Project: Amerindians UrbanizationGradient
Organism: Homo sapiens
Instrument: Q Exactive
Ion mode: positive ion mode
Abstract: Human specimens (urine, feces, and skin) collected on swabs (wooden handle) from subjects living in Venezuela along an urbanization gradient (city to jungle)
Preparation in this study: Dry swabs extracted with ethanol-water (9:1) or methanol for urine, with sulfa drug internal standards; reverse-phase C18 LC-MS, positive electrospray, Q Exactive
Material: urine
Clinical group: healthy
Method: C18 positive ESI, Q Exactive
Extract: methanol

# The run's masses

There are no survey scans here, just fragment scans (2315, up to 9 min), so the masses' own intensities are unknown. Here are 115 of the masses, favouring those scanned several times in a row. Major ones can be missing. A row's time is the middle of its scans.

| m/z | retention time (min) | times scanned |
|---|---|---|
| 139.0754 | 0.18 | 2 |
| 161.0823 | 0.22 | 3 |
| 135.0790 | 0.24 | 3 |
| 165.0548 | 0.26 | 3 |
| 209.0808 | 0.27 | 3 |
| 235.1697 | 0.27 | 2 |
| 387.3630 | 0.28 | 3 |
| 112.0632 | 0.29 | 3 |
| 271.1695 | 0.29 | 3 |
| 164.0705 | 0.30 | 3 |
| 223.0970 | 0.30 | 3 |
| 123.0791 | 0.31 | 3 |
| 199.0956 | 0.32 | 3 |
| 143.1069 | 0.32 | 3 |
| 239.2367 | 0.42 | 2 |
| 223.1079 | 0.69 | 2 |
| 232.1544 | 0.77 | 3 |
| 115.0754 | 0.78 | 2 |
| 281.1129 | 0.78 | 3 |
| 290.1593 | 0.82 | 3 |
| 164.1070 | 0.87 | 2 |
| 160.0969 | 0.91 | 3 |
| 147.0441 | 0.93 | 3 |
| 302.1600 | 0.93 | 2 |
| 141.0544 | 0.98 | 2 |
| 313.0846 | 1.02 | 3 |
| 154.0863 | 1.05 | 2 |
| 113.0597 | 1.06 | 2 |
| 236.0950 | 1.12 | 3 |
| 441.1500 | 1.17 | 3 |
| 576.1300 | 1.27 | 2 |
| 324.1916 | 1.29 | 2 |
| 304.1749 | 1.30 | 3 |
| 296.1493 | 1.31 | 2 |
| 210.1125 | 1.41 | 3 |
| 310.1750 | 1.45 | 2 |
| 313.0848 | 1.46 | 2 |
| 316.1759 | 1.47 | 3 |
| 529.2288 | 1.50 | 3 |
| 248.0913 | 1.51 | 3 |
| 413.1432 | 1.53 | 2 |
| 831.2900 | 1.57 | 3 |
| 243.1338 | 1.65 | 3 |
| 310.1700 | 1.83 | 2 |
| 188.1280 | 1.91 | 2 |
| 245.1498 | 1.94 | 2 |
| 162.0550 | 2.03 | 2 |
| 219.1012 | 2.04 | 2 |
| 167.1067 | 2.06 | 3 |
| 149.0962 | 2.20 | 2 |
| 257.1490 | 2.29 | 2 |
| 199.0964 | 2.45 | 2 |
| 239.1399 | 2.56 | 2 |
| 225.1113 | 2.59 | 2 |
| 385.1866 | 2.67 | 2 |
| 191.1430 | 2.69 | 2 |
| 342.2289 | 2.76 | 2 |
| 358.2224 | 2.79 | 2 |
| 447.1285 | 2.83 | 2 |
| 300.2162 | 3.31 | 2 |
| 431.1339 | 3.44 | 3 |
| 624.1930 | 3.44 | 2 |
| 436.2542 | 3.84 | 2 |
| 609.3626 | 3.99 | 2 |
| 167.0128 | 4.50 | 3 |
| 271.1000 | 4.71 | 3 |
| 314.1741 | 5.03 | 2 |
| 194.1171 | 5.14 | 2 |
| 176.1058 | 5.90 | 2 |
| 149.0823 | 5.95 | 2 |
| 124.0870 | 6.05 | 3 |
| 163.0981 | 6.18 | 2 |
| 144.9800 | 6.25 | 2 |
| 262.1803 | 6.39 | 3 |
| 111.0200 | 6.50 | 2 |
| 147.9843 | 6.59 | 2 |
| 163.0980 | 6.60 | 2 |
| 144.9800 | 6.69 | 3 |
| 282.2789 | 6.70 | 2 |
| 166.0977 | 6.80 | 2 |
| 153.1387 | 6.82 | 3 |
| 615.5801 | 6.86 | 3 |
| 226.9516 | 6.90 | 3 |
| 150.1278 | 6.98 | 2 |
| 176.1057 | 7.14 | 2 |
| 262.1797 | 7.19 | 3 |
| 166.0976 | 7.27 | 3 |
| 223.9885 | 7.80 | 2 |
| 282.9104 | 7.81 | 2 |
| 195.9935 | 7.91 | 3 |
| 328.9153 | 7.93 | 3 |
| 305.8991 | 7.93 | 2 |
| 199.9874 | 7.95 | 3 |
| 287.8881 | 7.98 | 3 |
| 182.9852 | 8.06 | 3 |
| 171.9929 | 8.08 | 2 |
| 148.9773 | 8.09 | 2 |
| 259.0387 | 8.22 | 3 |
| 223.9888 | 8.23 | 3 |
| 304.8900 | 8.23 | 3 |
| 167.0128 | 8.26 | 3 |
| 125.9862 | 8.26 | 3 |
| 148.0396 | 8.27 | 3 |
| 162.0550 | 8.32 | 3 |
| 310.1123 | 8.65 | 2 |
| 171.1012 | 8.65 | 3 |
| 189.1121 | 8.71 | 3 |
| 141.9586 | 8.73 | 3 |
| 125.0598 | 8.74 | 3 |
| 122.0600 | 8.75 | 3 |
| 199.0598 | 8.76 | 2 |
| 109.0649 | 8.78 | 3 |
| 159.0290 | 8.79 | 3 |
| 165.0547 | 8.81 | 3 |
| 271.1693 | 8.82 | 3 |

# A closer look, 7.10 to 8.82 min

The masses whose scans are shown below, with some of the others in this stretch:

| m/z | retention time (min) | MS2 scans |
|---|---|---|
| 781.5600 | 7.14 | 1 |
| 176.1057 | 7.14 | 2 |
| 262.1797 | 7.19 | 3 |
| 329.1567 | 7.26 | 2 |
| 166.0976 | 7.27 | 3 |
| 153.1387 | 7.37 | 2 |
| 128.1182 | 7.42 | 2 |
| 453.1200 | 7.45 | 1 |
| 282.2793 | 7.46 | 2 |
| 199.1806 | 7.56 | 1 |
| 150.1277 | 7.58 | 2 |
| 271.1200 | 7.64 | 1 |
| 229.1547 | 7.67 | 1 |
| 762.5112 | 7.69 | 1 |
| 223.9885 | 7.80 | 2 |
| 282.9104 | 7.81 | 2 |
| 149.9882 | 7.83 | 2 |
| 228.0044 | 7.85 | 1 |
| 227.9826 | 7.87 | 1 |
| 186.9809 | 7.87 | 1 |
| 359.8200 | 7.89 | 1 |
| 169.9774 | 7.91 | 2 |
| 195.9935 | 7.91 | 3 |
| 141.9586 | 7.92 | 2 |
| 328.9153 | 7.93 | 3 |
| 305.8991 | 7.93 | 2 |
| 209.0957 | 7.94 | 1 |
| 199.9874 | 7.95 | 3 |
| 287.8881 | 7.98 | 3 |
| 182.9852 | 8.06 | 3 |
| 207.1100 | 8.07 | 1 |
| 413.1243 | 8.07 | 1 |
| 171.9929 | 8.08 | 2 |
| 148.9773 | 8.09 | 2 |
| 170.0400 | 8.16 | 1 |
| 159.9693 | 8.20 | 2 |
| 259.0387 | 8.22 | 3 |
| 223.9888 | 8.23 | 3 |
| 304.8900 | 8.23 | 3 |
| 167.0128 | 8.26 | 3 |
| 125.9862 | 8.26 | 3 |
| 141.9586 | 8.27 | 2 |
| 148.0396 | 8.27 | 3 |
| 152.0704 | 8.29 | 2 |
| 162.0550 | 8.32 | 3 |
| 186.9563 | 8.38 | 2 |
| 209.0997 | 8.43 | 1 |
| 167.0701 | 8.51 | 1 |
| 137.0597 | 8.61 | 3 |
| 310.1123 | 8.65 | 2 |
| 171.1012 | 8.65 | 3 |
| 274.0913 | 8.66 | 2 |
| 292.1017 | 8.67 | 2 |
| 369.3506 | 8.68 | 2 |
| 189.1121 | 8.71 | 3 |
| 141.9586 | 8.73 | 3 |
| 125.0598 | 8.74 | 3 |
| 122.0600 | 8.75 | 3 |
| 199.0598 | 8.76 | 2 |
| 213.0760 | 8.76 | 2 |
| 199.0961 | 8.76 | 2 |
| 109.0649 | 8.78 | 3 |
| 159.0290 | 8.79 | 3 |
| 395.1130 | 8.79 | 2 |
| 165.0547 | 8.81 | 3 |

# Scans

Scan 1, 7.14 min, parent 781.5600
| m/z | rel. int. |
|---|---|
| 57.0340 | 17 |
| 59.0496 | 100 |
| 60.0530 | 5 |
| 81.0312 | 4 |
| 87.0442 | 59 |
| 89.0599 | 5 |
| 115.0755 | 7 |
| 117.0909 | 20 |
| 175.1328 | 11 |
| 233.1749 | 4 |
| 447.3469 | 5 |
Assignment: By mass alone: 115.0755 C6H11O2+, 87.0442 C4H7O2+, 59.0496 C3H7O+, 57.0340 C3H5O+. No confident formula. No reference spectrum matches.

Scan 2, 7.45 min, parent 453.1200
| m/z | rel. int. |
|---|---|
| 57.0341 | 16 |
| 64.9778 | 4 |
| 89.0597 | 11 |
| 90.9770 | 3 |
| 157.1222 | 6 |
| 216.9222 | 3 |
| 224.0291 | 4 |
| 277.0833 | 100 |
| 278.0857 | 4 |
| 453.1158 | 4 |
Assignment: By mass alone: 89.0597 C4H9O2+, 57.0341 C3H5O+. Formula candidates: C20H22N4NaO5S+, score 0.09. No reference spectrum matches.

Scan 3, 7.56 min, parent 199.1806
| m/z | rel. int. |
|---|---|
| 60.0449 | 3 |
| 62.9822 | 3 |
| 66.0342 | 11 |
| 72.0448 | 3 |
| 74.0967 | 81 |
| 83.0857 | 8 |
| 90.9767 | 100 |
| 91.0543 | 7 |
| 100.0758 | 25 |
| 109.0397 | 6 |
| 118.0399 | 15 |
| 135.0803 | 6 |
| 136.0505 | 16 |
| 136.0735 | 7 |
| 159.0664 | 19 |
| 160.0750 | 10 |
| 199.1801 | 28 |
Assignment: Ion C11H23N2O+, likely [M+H]+ of C11H22N2O; structure open. Some main peaks are unassigned, so the spectrum may be mixed.

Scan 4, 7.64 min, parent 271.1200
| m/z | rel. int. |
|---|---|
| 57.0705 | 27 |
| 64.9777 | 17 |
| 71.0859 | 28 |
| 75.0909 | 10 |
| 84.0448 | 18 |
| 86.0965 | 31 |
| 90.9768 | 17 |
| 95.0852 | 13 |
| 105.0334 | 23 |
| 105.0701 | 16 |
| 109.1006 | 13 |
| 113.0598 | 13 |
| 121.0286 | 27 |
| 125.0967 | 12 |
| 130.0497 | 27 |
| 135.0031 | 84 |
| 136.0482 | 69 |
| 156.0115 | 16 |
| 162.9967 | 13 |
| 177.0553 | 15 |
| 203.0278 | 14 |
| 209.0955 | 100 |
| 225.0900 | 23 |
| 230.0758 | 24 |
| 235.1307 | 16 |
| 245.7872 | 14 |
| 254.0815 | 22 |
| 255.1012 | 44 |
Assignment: By mass alone: 125.0967 C8H13O+, 113.0598 C6H9O2+, 109.1006 C8H13+, 105.0701 C8H9+, 95.0852 C7H11+, 86.0965 C5H12N+, 84.0448 C4H6NO+, 71.0859 C5H11+, 57.0705 C4H9+. No confident formula. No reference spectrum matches.

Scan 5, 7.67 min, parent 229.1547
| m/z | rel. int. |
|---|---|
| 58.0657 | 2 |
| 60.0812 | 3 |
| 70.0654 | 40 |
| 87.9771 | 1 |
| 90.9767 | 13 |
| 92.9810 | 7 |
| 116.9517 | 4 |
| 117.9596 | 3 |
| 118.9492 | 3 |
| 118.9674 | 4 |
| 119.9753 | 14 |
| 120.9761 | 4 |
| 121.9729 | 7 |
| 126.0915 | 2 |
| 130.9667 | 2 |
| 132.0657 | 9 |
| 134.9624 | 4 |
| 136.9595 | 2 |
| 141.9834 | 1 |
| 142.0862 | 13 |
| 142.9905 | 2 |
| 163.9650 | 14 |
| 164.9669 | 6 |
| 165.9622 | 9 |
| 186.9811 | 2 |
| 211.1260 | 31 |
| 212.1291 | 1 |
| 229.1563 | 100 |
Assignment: By mass alone: 132.0657 C5H10NO3+, 70.0654 C4H8N+, 60.0812 C3H10N+. No confident formula. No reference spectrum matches.

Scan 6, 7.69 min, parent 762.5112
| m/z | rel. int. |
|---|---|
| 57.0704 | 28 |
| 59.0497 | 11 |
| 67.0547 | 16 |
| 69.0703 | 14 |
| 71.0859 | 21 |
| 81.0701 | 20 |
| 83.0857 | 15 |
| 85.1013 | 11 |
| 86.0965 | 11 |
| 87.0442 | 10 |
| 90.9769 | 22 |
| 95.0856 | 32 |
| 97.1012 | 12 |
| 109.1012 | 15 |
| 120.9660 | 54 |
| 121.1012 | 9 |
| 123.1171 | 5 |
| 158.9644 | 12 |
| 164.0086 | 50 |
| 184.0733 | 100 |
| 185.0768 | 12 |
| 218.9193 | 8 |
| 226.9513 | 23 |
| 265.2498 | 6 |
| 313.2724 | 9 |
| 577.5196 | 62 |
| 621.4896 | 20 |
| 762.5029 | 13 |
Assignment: By mass alone: 123.1171 C9H15+, 121.1012 C9H13+, 109.1012 C8H13+, 97.1012 C7H13+, 95.0856 C7H11+, 87.0442 C4H7O2+, 86.0965 C5H12N+, 85.1013 C6H13+, 83.0857 C6H11+, 81.0701 C6H9+, 71.0859 C5H11+, 69.0703 C5H9+, 67.0547 C5H7+, 59.0497 C3H7O+, 57.0704 C4H9+. No confident formula. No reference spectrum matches.

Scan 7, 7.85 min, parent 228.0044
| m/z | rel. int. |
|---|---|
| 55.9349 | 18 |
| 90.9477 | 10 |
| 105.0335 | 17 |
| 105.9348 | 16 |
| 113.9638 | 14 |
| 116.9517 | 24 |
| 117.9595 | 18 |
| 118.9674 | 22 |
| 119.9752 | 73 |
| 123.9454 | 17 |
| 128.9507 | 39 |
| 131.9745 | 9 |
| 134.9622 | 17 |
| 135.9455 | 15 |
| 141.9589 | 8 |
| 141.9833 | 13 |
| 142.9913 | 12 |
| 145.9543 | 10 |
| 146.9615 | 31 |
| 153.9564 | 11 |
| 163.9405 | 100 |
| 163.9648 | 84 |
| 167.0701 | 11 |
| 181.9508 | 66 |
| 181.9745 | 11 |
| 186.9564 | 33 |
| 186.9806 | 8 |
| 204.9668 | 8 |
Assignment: Reads as inorganic or metal-containing ion.

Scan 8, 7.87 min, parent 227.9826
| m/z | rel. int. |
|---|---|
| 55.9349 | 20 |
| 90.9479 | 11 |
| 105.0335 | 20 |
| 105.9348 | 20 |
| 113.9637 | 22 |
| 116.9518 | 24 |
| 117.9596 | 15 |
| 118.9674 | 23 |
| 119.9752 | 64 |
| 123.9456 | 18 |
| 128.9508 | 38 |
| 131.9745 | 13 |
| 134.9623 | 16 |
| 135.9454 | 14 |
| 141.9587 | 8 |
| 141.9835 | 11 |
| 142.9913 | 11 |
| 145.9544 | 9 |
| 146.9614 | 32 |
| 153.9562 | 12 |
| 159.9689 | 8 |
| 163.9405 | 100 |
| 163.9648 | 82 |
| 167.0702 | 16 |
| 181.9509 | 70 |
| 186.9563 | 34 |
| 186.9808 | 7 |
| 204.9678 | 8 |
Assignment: Reads as inorganic or metal-containing ion.

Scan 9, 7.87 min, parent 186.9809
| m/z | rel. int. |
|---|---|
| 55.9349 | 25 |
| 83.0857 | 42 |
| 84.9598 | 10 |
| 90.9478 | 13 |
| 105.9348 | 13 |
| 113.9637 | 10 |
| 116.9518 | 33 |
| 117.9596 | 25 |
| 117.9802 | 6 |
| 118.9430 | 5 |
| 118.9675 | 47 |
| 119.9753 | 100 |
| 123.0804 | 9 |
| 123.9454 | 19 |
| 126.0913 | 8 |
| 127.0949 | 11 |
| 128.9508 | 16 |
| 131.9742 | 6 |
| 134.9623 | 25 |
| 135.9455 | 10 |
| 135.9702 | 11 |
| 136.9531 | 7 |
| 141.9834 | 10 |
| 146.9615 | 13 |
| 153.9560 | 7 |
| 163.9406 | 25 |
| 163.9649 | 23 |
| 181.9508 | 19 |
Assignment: Reads as inorganic or metal-containing ion.

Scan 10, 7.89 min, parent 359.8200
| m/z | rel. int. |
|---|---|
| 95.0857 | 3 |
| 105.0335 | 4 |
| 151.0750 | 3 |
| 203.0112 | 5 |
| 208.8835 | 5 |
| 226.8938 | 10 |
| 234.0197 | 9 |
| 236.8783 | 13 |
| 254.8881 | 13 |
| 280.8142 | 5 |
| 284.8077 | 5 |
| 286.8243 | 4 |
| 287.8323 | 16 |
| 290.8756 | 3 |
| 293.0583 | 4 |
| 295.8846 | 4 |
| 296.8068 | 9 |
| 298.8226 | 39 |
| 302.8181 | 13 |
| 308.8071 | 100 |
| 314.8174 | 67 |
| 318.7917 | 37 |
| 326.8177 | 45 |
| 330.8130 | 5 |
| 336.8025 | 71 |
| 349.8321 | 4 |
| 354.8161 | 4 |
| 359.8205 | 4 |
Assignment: Reads as inorganic or metal-containing ion.

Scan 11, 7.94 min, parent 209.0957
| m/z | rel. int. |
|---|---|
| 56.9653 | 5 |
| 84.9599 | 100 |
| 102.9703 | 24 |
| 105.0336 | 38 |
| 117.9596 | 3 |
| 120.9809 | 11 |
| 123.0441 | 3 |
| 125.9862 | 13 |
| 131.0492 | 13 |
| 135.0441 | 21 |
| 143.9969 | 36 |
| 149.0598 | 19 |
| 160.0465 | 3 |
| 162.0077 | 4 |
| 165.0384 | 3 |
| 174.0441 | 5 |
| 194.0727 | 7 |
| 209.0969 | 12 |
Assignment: Ion formula C15H13O+; adduct and structure open. May be an in-source fragment. Some main peaks are unassigned, so the spectrum may be mixed.

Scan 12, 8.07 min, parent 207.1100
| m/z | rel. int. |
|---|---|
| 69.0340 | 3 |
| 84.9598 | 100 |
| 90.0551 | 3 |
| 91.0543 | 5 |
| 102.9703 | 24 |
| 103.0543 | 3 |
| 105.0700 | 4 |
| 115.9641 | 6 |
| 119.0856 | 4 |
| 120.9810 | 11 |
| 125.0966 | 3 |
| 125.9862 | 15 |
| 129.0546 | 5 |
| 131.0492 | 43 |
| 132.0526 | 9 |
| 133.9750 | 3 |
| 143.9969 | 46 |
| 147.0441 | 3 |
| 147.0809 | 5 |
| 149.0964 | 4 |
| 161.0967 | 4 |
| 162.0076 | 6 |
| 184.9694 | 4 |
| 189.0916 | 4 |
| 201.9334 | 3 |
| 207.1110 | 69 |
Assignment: No confident formula. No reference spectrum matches.

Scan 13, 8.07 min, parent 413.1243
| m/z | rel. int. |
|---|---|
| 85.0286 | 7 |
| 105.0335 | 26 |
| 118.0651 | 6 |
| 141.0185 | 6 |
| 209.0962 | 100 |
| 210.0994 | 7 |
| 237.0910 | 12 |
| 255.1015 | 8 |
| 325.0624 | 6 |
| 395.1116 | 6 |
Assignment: Tentatively Ketoprofen glucuronide, CC(C(=O)OC1OC(C(=O)O)C(O)C(O)C1O)c1cccc(C(=O)c2ccccc2)c1 or a related isomer (C22H22O9, [M+H-H2O]+). Class: Benzene and substituted derivatives.
Peak assignments:
  85.0286 = C4H5O2+
  105.0335 = C7H5O+
  141.0185 = C6H5O4+
  209.0962 = C15H13O+
  237.0910 = C16H13O2+
  255.1015 = C16H15O3+
  395.1116 = C22H19O7+ (loss of H2O)
Ranked candidates:
  44% Ketoprofen glucuronide, CC(C(=O)OC1OC(C(=O)O)C(O)C(O)C1O)c1cccc(C(=O)c2ccccc2)c1 as [M+H-H2O]+
  9% CC(C(=O)OCC(O)C1OC(=O)C(O)=C1O)c1cccc(C(=O)c2ccccc2)c1 as [M+H]+
  47% something else

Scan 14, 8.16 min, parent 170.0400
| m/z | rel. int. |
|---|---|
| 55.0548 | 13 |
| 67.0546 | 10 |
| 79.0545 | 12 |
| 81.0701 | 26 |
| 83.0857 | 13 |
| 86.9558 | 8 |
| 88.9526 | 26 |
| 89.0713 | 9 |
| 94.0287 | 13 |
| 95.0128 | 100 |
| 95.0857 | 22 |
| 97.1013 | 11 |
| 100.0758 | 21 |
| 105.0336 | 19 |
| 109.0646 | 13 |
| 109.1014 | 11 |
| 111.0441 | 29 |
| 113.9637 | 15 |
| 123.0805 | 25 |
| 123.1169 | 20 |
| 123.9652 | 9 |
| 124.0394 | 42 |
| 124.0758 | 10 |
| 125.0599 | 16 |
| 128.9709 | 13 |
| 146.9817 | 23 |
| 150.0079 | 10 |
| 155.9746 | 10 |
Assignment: By mass alone: 125.0599 C7H9O2+, 111.0441 C6H7O2+, 95.0128 C5H3O2+, 94.0287 C5H4NO+, 79.0545 C6H7+, 67.0546 C5H7+, 55.0548 C4H7+. No confident formula. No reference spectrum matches.

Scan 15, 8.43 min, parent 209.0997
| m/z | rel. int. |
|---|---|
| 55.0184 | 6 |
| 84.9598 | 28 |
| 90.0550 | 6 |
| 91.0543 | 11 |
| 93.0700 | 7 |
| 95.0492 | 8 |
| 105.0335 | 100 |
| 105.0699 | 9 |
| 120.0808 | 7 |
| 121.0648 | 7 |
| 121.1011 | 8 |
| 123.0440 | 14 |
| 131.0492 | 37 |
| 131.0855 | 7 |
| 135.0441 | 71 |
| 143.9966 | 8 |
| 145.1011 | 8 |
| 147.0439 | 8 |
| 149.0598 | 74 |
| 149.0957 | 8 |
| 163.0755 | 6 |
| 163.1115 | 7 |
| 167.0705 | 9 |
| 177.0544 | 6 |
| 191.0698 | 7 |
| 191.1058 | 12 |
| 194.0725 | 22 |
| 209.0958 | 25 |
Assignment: By mass alone: 145.1011 C11H13+, 131.0855 C10H11+, 121.1011 C9H13+, 121.0648 C8H9O+, 105.0699 C8H9+, 95.0492 C6H7O+, 93.0700 C7H9+, 91.0543 C7H7+, 90.0550 C3H8NO2+, 55.0184 C3H3O+. No confident formula. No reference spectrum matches.

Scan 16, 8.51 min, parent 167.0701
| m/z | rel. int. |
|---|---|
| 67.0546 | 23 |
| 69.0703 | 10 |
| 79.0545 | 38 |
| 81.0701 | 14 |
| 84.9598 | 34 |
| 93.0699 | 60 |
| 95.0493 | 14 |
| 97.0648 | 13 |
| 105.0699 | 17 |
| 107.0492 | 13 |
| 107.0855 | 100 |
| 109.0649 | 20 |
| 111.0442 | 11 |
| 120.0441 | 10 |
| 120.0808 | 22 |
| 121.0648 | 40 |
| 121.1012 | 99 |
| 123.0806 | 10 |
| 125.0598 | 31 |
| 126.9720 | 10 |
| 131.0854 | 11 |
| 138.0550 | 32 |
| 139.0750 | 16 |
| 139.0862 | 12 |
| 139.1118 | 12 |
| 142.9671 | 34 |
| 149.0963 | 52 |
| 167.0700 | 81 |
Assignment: Neutral losses: CO to 139.0750, C2H2O to 125.0598, CH2O2 to 121.0648, C2H2O3 to 93.0699. By mass alone: 138.0550 C7H8NO2+, 125.0598 C7H9O2+, 123.0806 C8H11O+, 121.0648 C8H9O+, 111.0442 C6H7O2+, 109.0649 C7H9O+, 107.0855 C8H11+, 107.0492 C7H7O+, 105.0699 C8H9+, 97.0648 C6H9O+, 95.0493 C6H7O+, 93.0699 C7H9+, 81.0701 C6H9+, 79.0545 C6H7+, 69.0703 C5H9+, 67.0546 C5H7+. No confident formula. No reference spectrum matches.

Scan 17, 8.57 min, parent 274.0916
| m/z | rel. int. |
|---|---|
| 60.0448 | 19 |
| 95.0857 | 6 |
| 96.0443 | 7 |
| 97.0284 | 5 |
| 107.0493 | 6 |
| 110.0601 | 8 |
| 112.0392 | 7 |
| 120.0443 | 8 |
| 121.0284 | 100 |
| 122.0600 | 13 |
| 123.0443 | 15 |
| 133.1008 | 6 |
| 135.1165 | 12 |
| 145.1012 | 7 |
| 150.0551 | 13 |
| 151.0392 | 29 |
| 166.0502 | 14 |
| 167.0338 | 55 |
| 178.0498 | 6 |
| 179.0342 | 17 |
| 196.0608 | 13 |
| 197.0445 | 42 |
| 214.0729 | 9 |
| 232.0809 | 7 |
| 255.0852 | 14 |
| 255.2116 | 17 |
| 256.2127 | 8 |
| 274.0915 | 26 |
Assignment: Ion formula C11H16NO7+; adduct and structure open. Class: Organooxygen compounds.
Peak assignments:
  60.0448 = C2H6NO+
  95.0857 = C7H11+
  96.0443 = C5H6NO+
  97.0284 = C5H5O2+
  107.0493 = C7H7O+
  110.0601 = C6H8NO+
  112.0392 = C5H6NO2+
  120.0443 = C7H6NO+
  121.0284 = C7H5O2+
  122.0600 = C7H8NO+
  123.0443 = C7H7O2+
  133.1008 = C10H13+
  150.0551 = C8H8NO2+
  151.0392 = C8H7O3+
  166.0502 = C8H8NO3+
  167.0338 = C8H7O4+
  178.0498 = C9H8NO3+
  179.0342 = C9H7O4+
  196.0608 = C9H10NO4+ (loss of C2H6O3)
  197.0445 = C9H9O5+ (loss of C2H7NO2)
  232.0809 = C9H14NO6+ (loss of C2H2O)
  274.0915 = C11H16NO7+ precursor

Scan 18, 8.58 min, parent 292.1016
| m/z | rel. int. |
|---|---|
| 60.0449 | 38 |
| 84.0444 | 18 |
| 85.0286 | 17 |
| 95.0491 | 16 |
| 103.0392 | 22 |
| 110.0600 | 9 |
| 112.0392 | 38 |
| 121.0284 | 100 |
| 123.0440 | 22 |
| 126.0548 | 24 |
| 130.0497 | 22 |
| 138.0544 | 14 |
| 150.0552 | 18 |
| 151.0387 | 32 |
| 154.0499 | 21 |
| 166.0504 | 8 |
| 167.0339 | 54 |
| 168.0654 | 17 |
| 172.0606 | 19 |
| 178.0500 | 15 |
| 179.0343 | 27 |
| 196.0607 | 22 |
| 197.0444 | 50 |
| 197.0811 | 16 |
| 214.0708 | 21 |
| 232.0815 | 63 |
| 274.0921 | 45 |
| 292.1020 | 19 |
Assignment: Ion formula C11H18NO8+; adduct and structure open. Class: Organooxygen compounds.
Peak assignments:
  60.0449 = C2H6NO+
  84.0444 = C4H6NO+
  85.0286 = C4H5O2+
  95.0491 = C6H7O+
  103.0392 = C4H7O3+
  110.0600 = C6H8NO+
  112.0392 = C5H6NO2+
  121.0284 = C7H5O2+
  123.0440 = C7H7O2+
  126.0548 = C6H8NO2+
  130.0497 = C5H8NO3+
  138.0544 = C7H8NO2+
  150.0552 = C8H8NO2+
  151.0387 = C8H7O3+
  154.0499 = C7H8NO3+
  166.0504 = C8H8NO3+
  167.0339 = C8H7O4+
  168.0654 = C8H10NO3+
  172.0606 = C7H10NO4+
  178.0500 = C9H8NO3+
  179.0343 = C9H7O4+
  196.0607 = C9H10NO4+
  197.0444 = C9H9O5+
  197.0811 = C10H13O4+ (loss of CH5NO4)
  214.0708 = C9H12NO5+ (loss of C2H6O3)
  232.0815 = C9H14NO6+ (loss of C2H4O2)
  274.0921 = C11H16NO7+ (loss of H2O)
  292.1020 = C11H18NO8+ precursor

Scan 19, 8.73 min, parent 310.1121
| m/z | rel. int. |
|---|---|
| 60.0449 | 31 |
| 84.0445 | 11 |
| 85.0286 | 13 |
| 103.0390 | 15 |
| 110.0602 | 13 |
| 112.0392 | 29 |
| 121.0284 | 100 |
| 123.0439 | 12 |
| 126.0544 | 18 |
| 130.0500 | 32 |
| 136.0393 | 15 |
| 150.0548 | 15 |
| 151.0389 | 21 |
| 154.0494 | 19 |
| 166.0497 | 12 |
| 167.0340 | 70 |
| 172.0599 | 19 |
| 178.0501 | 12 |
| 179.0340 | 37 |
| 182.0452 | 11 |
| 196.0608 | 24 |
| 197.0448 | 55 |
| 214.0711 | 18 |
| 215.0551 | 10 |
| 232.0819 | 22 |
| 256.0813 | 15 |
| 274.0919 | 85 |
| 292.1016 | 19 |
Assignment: Putatively N-acetylneuraminate (C11H19NO9, [M+H]+): CC(O)=NC1C(O)CC(O)(C(=O)O)OC1C(O)C(O)CO The spectrum does not separate it from Aceneuramic acid (CC(=O)NC(C(O)CC(=O)C(=O)O)C(O)C(O)C(O)CO). Belongs to Organic oxygen compounds > Organooxygen compounds.
Peak assignments:
  60.0449 = C2H6NO+
  84.0445 = C4H6NO+
  85.0286 = C4H5O2+
  103.0390 = C4H7O3+
  110.0602 = C6H8NO+
  112.0392 = C5H6NO2+
  121.0284 = C7H5O2+
  123.0439 = C7H7O2+
  126.0544 = C6H8NO2+
  130.0500 = C5H8NO3+
  136.0393 = C7H6NO2+
  150.0548 = C8H8NO2+
  151.0389 = C8H7O3+
  154.0494 = C7H8NO3+
  166.0497 = C8H8NO3+
  167.0340 = C8H7O4+
  172.0599 = C7H10NO4+
  178.0501 = C9H8NO3+
  179.0340 = C9H7O4+
  182.0452 = C8H8NO4+
  196.0608 = C9H10NO4+
  197.0448 = C9H9O5+
  214.0711 = C9H12NO5+
  215.0551 = C9H11O6+
  232.0819 = C9H14NO6+ (loss of C2H6O3)
  256.0813 = C11H14NO6+ (loss of 3 H2O)
  274.0919 = C11H16NO7+ (loss of 2 H2O)
  292.1016 = C11H18NO8+ (loss of H2O)

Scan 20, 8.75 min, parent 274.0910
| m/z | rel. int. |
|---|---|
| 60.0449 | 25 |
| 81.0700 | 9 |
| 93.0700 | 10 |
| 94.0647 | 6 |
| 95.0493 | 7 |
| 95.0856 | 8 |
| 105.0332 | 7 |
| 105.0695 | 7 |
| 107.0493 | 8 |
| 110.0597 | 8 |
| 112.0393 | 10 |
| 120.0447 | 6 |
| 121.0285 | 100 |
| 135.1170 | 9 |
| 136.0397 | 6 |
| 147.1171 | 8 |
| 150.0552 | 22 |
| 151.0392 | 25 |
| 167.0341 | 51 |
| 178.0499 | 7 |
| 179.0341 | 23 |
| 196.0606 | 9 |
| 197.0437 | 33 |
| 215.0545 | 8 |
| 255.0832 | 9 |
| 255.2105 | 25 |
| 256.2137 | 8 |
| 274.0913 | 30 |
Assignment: Elutes with scan 19, and together they fit one molecule, C11H19NO9, as [M+H]+ there and [M+H-2H2O]+ here. That would make the ion C11H16NO7+.
Peak assignments:
  60.0449 = C2H6NO+
  81.0700 = C6H9+
  93.0700 = C7H9+
  94.0647 = C6H8N+
  95.0493 = C6H7O+
  95.0856 = C7H11+
  105.0332 = C7H5O+
  105.0695 = C8H9+
  107.0493 = C7H7O+
  110.0597 = C6H8NO+
  112.0393 = C5H6NO2+
  120.0447 = C7H6NO+
  121.0285 = C7H5O2+
  136.0397 = C7H6NO2+
  150.0552 = C8H8NO2+
  151.0392 = C8H7O3+
  167.0341 = C8H7O4+
  178.0499 = C9H8NO3+
  179.0341 = C9H7O4+
  196.0606 = C9H10NO4+ (loss of C2H6O3)
  197.0437 = C9H9O5+ (loss of C2H7NO2)
  215.0545 = C9H11O6+ (loss of C2H5NO)
  274.0913 = C11H16NO7+ precursor

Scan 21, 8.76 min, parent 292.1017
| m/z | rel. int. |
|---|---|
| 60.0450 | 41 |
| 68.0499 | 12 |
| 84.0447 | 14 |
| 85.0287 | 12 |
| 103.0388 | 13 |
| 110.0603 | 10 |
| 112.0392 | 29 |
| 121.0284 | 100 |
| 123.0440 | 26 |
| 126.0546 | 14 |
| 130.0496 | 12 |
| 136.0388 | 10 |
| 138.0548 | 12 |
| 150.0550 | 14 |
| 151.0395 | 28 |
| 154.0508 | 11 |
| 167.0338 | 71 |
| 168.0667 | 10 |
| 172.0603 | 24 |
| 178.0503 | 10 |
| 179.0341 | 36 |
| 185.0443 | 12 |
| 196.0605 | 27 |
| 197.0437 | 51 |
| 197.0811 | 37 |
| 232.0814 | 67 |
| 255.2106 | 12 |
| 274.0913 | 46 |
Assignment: Elutes with scan 19, and the two masses fit one molecule, C11H19NO9, as [M+H]+ there and [M+H-H2O]+ here. The ion is then C11H18NO8+.
Peak assignments:
  60.0450 = C2H6NO+
  68.0499 = C4H6N+
  84.0447 = C4H6NO+
  85.0287 = C4H5O2+
  103.0388 = C4H7O3+
  110.0603 = C6H8NO+
  112.0392 = C5H6NO2+
  121.0284 = C7H5O2+
  123.0440 = C7H7O2+
  126.0546 = C6H8NO2+
  130.0496 = C5H8NO3+
  136.0388 = C7H6NO2+
  138.0548 = C7H8NO2+
  150.0550 = C8H8NO2+
  151.0395 = C8H7O3+
  154.0508 = C7H8NO3+
  167.0338 = C8H7O4+
  172.0603 = C7H10NO4+
  178.0503 = C9H8NO3+
  179.0341 = C9H7O4+
  185.0443 = C8H9O5+
  196.0605 = C9H10NO4+
  197.0437 = C9H9O5+
  197.0811 = C10H13O4+ (loss of CH5NO4)
  232.0814 = C9H14NO6+ (loss of C2H4O2)
  274.0913 = C11H16NO7+ (loss of H2O)

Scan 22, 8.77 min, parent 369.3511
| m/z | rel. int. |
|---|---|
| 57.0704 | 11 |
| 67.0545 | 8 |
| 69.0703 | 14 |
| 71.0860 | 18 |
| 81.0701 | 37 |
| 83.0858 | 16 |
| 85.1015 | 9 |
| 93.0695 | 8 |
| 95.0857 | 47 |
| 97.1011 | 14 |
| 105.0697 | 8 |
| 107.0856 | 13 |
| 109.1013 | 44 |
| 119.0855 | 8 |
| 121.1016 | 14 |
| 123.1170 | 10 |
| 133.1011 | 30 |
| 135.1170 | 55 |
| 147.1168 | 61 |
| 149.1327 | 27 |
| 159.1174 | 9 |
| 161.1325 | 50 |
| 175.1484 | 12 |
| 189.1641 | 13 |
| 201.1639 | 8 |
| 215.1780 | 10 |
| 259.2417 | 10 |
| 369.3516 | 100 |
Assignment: Ion formula C27H45+; adduct and structure open. Class: Steroids and steroid derivatives.
Peak assignments:
  57.0704 = C4H9+
  67.0545 = C5H7+
  69.0703 = C5H9+
  71.0860 = C5H11+
  81.0701 = C6H9+
  83.0858 = C6H11+
  85.1015 = C6H13+
  93.0695 = C7H9+
  95.0857 = C7H11+
  97.1011 = C7H13+
  105.0697 = C8H9+
  107.0856 = C8H11+
  109.1013 = C8H13+
  119.0855 = C9H11+
  121.1016 = C9H13+
  123.1170 = C9H15+
  133.1011 = C10H13+
  135.1170 = C10H15+
  147.1168 = C11H15+
  149.1327 = C11H17+
  159.1174 = C12H15+
  161.1325 = C12H17+
  175.1484 = C13H19+
  189.1641 = C14H21+
  201.1639 = C15H21+
  259.2417 = C19H31+
  369.3516 = C27H45+ precursor

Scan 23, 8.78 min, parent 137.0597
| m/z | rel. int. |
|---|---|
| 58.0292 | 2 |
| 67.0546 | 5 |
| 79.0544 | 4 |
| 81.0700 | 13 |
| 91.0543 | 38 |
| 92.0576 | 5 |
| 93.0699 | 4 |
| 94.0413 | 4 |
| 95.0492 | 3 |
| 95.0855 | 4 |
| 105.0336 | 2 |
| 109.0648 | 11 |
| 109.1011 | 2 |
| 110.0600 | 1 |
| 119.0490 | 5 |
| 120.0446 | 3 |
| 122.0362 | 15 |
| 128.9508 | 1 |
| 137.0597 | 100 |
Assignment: Ion formula C8H9O2+; adduct and structure open. May be an in-source fragment.
Peak assignments:
  67.0546 = C5H7+ (loss of C3H2O2)
  79.0544 = C6H7+ (loss of C2H2O2)
  81.0700 = C6H9+ (loss of C2O2)
  91.0543 = C7H7+ (loss of CH2O2)
  93.0699 = C7H9+ (loss of CO2)
  94.0413 = C6H6O+•
  95.0492 = C6H7O+ (loss of C2H2O)
  105.0336 = C7H5O+ (loss of CH4O)
  109.0648 = C7H9O+ (loss of CO)
  119.0490 = C8H7O+ (loss of H2O)
  122.0362 = C7H6O2+•
  137.0597 = C8H9O2+ precursor

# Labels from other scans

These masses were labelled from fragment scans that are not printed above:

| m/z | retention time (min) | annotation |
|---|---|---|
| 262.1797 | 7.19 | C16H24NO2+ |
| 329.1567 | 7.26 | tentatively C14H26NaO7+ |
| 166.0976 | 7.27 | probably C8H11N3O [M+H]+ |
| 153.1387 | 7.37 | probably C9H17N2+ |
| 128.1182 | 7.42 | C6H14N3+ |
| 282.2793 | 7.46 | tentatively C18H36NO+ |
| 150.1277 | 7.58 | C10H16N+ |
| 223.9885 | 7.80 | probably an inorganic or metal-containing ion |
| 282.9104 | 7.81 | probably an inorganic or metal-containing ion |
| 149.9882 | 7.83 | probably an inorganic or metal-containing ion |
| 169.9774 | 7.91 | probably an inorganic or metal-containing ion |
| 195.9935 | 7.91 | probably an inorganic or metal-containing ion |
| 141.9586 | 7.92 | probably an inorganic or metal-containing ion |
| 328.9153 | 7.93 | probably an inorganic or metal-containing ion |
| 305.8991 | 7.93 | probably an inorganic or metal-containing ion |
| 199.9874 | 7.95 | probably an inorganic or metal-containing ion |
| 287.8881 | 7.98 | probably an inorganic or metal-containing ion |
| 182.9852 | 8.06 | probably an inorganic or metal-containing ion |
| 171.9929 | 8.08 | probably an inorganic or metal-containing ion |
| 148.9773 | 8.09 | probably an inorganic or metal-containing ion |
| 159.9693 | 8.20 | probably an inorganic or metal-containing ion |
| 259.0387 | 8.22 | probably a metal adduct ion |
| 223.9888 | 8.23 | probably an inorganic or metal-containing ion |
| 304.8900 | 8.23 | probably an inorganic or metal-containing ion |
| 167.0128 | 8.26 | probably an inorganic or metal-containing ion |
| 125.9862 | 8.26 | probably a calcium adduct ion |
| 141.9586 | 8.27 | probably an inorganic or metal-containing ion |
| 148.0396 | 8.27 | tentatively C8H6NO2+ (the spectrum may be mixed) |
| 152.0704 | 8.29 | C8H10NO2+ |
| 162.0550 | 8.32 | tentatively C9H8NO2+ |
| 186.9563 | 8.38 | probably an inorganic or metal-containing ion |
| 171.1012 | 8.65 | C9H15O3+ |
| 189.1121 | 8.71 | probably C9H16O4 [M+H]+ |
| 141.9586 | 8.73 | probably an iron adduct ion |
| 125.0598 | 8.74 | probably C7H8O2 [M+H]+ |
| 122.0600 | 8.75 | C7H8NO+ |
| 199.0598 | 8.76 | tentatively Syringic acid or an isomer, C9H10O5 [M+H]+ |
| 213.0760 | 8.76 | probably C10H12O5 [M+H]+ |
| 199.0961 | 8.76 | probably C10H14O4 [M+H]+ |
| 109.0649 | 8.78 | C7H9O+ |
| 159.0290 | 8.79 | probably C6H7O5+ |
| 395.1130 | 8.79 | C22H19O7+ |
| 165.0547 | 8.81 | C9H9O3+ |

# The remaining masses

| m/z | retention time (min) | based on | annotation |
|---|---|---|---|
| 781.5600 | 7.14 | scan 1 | unassigned |
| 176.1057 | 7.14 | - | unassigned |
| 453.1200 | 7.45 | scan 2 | unassigned |
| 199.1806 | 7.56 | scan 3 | probably C11H22N2O [M+H]+ (the spectrum may be mixed) |
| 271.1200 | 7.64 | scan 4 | unassigned |
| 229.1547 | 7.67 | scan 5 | unassigned |
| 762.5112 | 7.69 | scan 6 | unassigned |
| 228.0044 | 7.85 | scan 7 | probably an inorganic or metal-containing ion |
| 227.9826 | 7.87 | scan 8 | probably an inorganic or metal-containing ion |
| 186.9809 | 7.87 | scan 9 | probably an inorganic or metal-containing ion |
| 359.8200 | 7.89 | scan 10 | probably an inorganic or metal-containing ion |
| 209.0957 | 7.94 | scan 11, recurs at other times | probably C15H13O+ (the spectrum may be mixed) (perhaps background, or a peak's tail) |
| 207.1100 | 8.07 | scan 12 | unassigned |
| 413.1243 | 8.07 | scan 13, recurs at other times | tentatively Ketoprofen glucuronide or an isomer, C22H22O9 [M+H-H2O]+ (perhaps background, or a peak's tail) |
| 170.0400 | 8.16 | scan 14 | unassigned |
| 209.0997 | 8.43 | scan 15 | unassigned |
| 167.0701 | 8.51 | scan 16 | unassigned |
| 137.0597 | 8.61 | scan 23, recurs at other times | C8H9O2+ (perhaps background, or a peak's tail) |
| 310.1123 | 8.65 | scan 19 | putatively N-acetylneuraminate or an isomer, C11H19NO9 [M+H]+ |
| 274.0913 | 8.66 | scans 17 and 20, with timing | probably [M+H-2H2O]+ of the molecule that gives 310.1123 (putatively N-acetylneuraminate or an isomer) |
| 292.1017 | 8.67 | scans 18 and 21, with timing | probably [M+H-H2O]+ of the molecule that gives 310.1123 (putatively N-acetylneuraminate or an isomer) |
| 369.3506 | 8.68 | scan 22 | C27H45+ |

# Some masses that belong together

- At 8.65 min, 3 masses probably come from one molecule, putatively N-acetylneuraminate or an isomer (C11H19NO9): 310.1123 [M+H]+, 292.1017 [M+H-H2O]+ and 274.0913 [M+H-2H2O]+.